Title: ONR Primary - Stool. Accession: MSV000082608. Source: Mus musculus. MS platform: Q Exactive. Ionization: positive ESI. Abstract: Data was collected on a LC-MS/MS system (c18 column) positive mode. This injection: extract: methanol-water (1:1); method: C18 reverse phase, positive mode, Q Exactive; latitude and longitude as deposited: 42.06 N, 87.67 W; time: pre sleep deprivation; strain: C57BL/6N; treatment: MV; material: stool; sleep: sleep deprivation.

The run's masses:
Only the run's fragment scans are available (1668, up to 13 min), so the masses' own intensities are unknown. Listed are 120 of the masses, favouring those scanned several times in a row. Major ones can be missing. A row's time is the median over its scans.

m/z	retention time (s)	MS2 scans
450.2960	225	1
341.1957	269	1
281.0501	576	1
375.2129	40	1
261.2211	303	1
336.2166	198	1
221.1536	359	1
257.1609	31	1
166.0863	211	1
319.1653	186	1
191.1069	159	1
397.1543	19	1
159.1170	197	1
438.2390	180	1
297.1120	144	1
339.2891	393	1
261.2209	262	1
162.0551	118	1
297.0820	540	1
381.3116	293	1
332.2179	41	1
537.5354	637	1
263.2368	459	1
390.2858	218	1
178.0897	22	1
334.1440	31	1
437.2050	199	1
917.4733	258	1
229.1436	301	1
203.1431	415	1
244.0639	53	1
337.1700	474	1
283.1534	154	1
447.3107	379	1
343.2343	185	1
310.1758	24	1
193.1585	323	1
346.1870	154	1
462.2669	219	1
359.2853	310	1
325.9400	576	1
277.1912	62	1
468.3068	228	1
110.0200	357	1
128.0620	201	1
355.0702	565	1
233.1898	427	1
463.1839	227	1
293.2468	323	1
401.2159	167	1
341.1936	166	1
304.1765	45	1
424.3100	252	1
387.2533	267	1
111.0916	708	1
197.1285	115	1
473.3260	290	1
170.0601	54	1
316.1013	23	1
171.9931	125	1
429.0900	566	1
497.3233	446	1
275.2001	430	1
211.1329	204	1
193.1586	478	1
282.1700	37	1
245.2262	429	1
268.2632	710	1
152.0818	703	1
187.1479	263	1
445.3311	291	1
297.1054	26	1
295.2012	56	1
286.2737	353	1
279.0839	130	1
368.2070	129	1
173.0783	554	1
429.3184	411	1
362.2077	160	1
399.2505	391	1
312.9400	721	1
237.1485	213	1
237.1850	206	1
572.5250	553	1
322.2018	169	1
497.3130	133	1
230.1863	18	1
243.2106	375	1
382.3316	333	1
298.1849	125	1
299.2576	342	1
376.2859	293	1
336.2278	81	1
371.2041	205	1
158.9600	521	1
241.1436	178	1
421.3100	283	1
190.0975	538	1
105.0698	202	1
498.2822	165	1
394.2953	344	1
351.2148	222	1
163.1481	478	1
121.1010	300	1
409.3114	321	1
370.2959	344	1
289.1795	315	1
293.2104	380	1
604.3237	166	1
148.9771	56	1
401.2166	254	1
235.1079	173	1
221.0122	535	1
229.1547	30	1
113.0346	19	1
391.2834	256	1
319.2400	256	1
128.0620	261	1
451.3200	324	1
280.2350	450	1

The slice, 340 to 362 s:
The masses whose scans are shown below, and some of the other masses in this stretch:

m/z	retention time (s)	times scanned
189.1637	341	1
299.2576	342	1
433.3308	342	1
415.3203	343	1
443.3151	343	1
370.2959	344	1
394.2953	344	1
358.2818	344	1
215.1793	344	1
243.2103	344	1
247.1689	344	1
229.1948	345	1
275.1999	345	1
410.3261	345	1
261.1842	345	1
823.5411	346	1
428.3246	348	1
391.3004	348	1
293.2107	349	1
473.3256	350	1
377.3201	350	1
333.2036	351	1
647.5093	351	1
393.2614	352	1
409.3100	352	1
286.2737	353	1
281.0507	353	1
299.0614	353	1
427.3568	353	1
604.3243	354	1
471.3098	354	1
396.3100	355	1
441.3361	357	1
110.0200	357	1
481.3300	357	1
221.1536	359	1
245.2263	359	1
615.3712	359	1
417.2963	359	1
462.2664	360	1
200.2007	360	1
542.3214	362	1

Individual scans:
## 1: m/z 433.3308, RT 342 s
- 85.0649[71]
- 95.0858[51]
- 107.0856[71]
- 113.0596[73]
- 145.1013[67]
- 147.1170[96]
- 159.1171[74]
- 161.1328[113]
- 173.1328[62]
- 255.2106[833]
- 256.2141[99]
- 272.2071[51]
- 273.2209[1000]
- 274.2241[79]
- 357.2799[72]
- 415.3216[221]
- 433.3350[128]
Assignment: [M+H]+ of C27H44O4; a weak lead is Barbourgenin, CC1C2C(CC3C4CCC5CC(O)CCC5(C)C4CCC32C)OC12CCC(CO)CO2 or something close to it.

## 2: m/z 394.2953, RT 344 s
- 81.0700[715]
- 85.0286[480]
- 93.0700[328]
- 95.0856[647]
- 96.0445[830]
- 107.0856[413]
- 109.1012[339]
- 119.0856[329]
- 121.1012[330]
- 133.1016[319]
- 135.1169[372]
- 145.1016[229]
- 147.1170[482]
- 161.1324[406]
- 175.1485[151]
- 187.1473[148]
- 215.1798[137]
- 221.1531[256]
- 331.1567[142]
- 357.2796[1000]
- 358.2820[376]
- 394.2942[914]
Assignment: Best ion formula, uncertain: C23H40NO4+.

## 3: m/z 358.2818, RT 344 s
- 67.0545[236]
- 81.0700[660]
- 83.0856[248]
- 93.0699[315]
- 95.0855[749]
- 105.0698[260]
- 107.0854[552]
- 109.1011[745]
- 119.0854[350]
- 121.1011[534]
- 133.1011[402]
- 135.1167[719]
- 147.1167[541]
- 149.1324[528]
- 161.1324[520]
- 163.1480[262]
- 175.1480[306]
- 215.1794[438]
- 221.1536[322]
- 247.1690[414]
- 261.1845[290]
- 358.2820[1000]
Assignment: Small ions: 135.1167 C10H15+, 109.1011 C8H13+, 107.0854 C8H11+, 95.0855 C7H11+, 81.0700 C6H9+.

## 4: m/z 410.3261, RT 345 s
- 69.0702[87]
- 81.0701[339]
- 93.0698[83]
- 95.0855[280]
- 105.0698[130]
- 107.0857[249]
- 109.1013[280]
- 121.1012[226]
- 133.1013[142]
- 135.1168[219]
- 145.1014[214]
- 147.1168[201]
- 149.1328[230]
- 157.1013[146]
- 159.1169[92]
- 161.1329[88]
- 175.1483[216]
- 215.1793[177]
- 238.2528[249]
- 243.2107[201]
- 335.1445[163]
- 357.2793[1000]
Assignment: Ion formula C24H44NO4+; adduct and structure open.

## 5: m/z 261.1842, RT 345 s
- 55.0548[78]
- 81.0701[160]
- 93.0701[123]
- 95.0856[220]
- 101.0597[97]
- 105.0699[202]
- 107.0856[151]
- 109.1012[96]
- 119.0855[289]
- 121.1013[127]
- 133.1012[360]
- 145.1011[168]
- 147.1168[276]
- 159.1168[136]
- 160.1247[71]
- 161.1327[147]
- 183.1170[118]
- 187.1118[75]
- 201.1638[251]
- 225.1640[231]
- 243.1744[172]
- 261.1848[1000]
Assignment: Ion formula C17H25O2+; adduct and structure open.

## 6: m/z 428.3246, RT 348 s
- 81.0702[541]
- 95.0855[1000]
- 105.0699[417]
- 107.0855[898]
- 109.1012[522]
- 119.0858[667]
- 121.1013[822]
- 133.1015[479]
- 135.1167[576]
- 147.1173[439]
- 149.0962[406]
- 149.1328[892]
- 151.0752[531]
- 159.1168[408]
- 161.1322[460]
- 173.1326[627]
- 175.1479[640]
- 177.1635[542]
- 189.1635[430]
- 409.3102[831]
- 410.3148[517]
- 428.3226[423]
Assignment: Best ion formula, uncertain: C28H43O3+. The selected precursor is its M+1 isotope peak.

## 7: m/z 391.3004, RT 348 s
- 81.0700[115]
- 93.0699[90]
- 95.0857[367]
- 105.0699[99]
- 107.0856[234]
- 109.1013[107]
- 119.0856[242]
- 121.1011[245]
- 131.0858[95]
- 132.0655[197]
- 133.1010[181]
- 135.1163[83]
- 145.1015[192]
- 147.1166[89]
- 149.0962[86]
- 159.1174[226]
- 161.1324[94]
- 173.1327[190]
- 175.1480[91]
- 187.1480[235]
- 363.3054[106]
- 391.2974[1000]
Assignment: Best ion formula, uncertain: C28H39O+. This ion alone may not settle the call.

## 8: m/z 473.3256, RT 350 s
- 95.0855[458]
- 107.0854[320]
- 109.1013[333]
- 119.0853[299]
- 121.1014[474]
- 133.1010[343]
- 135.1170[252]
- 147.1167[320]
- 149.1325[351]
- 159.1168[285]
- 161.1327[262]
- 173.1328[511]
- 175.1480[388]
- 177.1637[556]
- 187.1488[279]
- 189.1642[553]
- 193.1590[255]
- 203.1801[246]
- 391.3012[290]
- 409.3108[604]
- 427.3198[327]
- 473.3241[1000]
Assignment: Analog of Platanic acid (CC(=O)C1CCC2(C(=O)O)CCC3(C)C(CCC4C5(C)CCC(O)C(C)(C)C5CCC43C)C12); mass difference +13.9793, +O -H2. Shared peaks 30, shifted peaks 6. Formula C29H44O5, [M+H]+. Most simply CH2 oxidized to a carbonyl, position undetermined. The scaffold is a hypothesis.

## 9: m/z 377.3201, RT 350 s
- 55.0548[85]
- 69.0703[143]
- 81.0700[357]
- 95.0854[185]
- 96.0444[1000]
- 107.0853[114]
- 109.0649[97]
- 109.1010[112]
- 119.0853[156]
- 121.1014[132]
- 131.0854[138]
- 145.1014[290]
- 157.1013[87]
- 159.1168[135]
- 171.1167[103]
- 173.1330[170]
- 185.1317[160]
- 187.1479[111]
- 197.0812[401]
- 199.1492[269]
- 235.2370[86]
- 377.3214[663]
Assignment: Best ion formula, uncertain: C28H41+. This scan alone may not settle the call.

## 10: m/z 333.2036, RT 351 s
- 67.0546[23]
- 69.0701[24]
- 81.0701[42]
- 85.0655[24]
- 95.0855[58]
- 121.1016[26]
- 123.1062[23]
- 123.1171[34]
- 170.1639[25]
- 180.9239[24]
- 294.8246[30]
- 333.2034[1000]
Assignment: C18H30NaO4+; most likely C18H30O4 as [M+Na]+. No structure assigned. This scan alone may not settle the call.

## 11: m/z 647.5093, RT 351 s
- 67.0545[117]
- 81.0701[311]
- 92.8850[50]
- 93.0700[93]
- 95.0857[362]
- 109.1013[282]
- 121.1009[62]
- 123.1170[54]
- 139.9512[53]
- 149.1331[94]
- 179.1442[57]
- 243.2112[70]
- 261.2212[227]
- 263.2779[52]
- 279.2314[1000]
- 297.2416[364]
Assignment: Candidate ion formulas, none certain: C36H71O9+, score 0.87; C35H72N2O6P+, score 0.08. The first would be C36H70O9 as [M+H]+. Small ions: 149.1331 C11H17+, 109.1013 C8H13+, 95.0857 C7H11+, 81.0701 C6H9+, 67.0545 C5H7+.

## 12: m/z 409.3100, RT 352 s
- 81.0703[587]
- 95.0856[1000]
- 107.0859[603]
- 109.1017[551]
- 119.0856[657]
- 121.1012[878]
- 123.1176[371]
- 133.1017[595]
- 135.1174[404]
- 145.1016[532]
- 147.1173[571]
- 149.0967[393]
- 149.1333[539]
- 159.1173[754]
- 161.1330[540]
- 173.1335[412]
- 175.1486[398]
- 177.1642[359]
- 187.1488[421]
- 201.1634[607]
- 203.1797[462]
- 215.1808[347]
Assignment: Ion formula C28H41O2+; adduct and structure open.

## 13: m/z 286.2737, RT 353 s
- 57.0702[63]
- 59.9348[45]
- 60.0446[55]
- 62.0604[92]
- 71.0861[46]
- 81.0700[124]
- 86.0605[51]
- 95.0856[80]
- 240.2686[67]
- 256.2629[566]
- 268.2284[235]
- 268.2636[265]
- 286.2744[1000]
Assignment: C17H36NO2+; most likely C17H35NO2 as [M+H]+. No structure assigned.
Ranked candidates for C17H35NO2 [M+H]+:
- 3-dehydro-15-methylhexadecasphinganine, CC(C)CCCCCCCCCCCC(=O)C(N)CO (14%)
- 2-amino-1-hydroxyheptadecan-3-one, CCCCCCCCCCCCCCC(=O)C(N)CO (4%)
- something else (82%)

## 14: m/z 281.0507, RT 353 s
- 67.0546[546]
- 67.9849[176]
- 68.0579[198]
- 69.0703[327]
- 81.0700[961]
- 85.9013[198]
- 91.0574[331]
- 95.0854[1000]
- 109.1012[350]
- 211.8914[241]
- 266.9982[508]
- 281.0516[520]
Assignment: Reads as siloxane background ion. This scan alone may not settle the call.

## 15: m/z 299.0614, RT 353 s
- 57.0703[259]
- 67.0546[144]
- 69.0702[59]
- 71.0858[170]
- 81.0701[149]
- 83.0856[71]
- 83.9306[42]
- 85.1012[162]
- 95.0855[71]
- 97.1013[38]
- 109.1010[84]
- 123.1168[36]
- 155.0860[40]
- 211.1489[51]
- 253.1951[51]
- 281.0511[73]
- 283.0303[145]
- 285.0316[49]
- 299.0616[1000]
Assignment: Mass differences fit H2O to 281.0511. Small ions: 85.1012 C6H13+, 81.0701 C6H9+, 71.0858 C5H11+, 67.0546 C5H7+, 57.0703 C4H9+.

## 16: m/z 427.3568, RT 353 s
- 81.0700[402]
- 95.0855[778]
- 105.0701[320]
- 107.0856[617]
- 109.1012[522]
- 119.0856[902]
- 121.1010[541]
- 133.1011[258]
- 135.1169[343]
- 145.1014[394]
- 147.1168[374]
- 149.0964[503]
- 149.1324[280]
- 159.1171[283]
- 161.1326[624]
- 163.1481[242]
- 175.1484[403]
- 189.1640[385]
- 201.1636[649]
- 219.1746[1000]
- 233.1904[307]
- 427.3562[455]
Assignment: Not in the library, but it fragments like a known compound (CC(=CCCC(C)C1CCC2(C)C3=CCC4C(C)(C)C(=O)CCC4(C)C3CCC12C)C(=O)O) offset by -27.9949 = -CO. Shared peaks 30, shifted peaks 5. Formula C29H46O2, [M+H]+. The link is tentative.

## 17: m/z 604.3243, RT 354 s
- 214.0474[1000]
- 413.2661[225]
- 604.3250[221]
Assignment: Best ion formula, uncertain: C34H47NNaO7+.
Ranked candidates for C34H47NO7 [M+Na]+:
- CC(CCC(=O)O)C1CCC2C3C(O)CC4CC(OC(=O)CC5C(=O)Nc6ccccc65)CCC4(C)C3CC(O)C12C (in silico) (23%)
- something else (77%)

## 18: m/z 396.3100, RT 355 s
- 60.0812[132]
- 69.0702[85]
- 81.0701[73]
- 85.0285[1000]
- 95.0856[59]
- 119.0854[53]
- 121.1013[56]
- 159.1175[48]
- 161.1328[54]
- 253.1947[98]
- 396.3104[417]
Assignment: Ion formula C23H42NO4+; adduct and structure open. Likely class: Fatty Acyls.

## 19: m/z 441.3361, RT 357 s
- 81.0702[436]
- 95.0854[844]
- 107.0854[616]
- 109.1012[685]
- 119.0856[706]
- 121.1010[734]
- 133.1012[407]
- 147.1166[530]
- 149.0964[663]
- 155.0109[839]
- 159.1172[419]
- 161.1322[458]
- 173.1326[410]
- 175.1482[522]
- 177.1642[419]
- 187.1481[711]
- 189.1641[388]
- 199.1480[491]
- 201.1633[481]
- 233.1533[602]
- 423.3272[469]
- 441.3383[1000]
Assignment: Ion formula C29H45O3+; adduct and structure open.

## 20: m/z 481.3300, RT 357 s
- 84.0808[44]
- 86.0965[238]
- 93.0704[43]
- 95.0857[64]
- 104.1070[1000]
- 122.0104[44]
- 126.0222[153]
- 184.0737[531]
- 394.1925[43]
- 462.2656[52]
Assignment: Small ions: 104.1070 C5H14NO+, 95.0857 C7H11+, 86.0965 C5H12N+. Commonly read as 104.1070 (choline), though other structures fit.

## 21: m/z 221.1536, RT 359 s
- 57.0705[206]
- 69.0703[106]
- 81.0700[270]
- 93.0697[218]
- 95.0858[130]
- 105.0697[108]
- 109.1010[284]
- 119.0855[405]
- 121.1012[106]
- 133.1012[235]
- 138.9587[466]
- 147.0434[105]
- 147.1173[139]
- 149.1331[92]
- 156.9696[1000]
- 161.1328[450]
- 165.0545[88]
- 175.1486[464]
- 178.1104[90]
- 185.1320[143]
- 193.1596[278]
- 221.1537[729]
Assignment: C14H21O2+; most likely C14H20O2 as [M+H]+. No structure assigned.

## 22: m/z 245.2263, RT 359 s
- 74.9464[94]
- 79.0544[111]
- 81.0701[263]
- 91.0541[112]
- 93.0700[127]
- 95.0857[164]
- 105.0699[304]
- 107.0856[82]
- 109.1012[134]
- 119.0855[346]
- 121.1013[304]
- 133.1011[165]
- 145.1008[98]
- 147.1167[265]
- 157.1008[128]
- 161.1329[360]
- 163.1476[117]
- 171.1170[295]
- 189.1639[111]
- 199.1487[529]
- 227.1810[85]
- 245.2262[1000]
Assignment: Ion formula C18H29+; adduct and structure open.

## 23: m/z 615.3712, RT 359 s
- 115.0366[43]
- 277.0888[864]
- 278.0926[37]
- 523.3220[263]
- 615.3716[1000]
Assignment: Best ion formula, uncertain: C30H56NaO11+.

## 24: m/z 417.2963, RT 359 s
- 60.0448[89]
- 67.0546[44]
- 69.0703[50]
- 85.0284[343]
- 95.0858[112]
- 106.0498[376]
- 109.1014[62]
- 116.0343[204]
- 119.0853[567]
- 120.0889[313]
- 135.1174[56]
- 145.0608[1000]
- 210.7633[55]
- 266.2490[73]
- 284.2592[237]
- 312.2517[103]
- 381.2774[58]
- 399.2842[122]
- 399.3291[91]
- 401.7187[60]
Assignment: C21H41N2O6+; most likely C21H40N2O6 as [M+H]+. No structure assigned.
Ranked candidates for C21H40N2O6 [M+H]+:
- CCCCCCCCCCCCCC(O)CC(=O)NCC(=O)NC(CO)C(=O)O (in silico) (21%)
- CC(C)CCCCCCCCCCC(O)CC(=O)NCC(=O)NC(CO)C(=O)O (in silico) (3%)
- something else (76%)

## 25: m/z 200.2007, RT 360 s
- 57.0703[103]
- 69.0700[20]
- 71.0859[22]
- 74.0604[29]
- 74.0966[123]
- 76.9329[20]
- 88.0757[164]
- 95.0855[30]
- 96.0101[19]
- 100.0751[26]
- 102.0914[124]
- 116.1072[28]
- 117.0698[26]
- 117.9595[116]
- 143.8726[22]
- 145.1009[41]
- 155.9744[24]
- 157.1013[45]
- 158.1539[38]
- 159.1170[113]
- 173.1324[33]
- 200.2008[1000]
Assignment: C12H26NO+; most likely C12H25NO as [M+H]+. No structure assigned.
Ranked candidates for C12H25NO [M+H]+:
- Dodecanamide, CCCCCCCCCCCC(N)=O (38%)
- N,N-Dimethyldecanamide, CCCCCCCCCC(=O)N(C)C (6%)
- something else (56%)

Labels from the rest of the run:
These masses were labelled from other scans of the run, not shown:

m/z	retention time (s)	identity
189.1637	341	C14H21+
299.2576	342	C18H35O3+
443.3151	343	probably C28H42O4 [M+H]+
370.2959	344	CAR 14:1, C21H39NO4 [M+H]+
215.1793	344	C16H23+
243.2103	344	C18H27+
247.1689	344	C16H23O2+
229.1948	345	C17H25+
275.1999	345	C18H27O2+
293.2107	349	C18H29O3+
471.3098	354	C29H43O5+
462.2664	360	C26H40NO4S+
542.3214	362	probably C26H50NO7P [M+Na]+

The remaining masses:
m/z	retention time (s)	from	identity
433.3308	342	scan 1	tentatively Barbourgenin or an isomer, C27H44O4 [M+H]+
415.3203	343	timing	probably [M+H-H2O]+ of the molecule that gives 433.3308 (tentatively Barbourgenin or an isomer)
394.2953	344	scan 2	tentatively C23H40NO4+
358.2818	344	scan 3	unknown
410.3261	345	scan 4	C24H44NO4+
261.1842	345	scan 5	C17H25O2+
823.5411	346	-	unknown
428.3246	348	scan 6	perhaps an isotope peak of C28H43O3+
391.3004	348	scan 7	tentatively C28H39O+
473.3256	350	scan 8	probably C29H44O5 [M+H]+
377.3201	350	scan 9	tentatively C28H41+
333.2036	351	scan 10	probably C18H30O4 [M+Na]+
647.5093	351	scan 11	unknown
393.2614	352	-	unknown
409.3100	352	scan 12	C28H41O2+
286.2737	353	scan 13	probably C17H35NO2 [M+H]+
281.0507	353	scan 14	probably a siloxane background ion
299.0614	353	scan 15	unknown
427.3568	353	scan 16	probably C29H46O2 [M+H]+
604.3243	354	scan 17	tentatively C34H47NNaO7+
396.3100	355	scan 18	C23H42NO4+
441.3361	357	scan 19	C29H45O3+
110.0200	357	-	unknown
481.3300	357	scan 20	unknown
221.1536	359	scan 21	probably C14H20O2 [M+H]+
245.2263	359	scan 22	C18H29+
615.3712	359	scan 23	tentatively C30H56NaO11+
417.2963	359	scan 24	probably C21H40N2O6 [M+H]+
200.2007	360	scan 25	probably C12H25NO [M+H]+

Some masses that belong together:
- At 342 s, 2 masses probably come from one molecule, tentatively Barbourgenin or an isomer (C27H44O4): 433.3308 [M+H]+ and 415.3203 [M+H-H2O]+.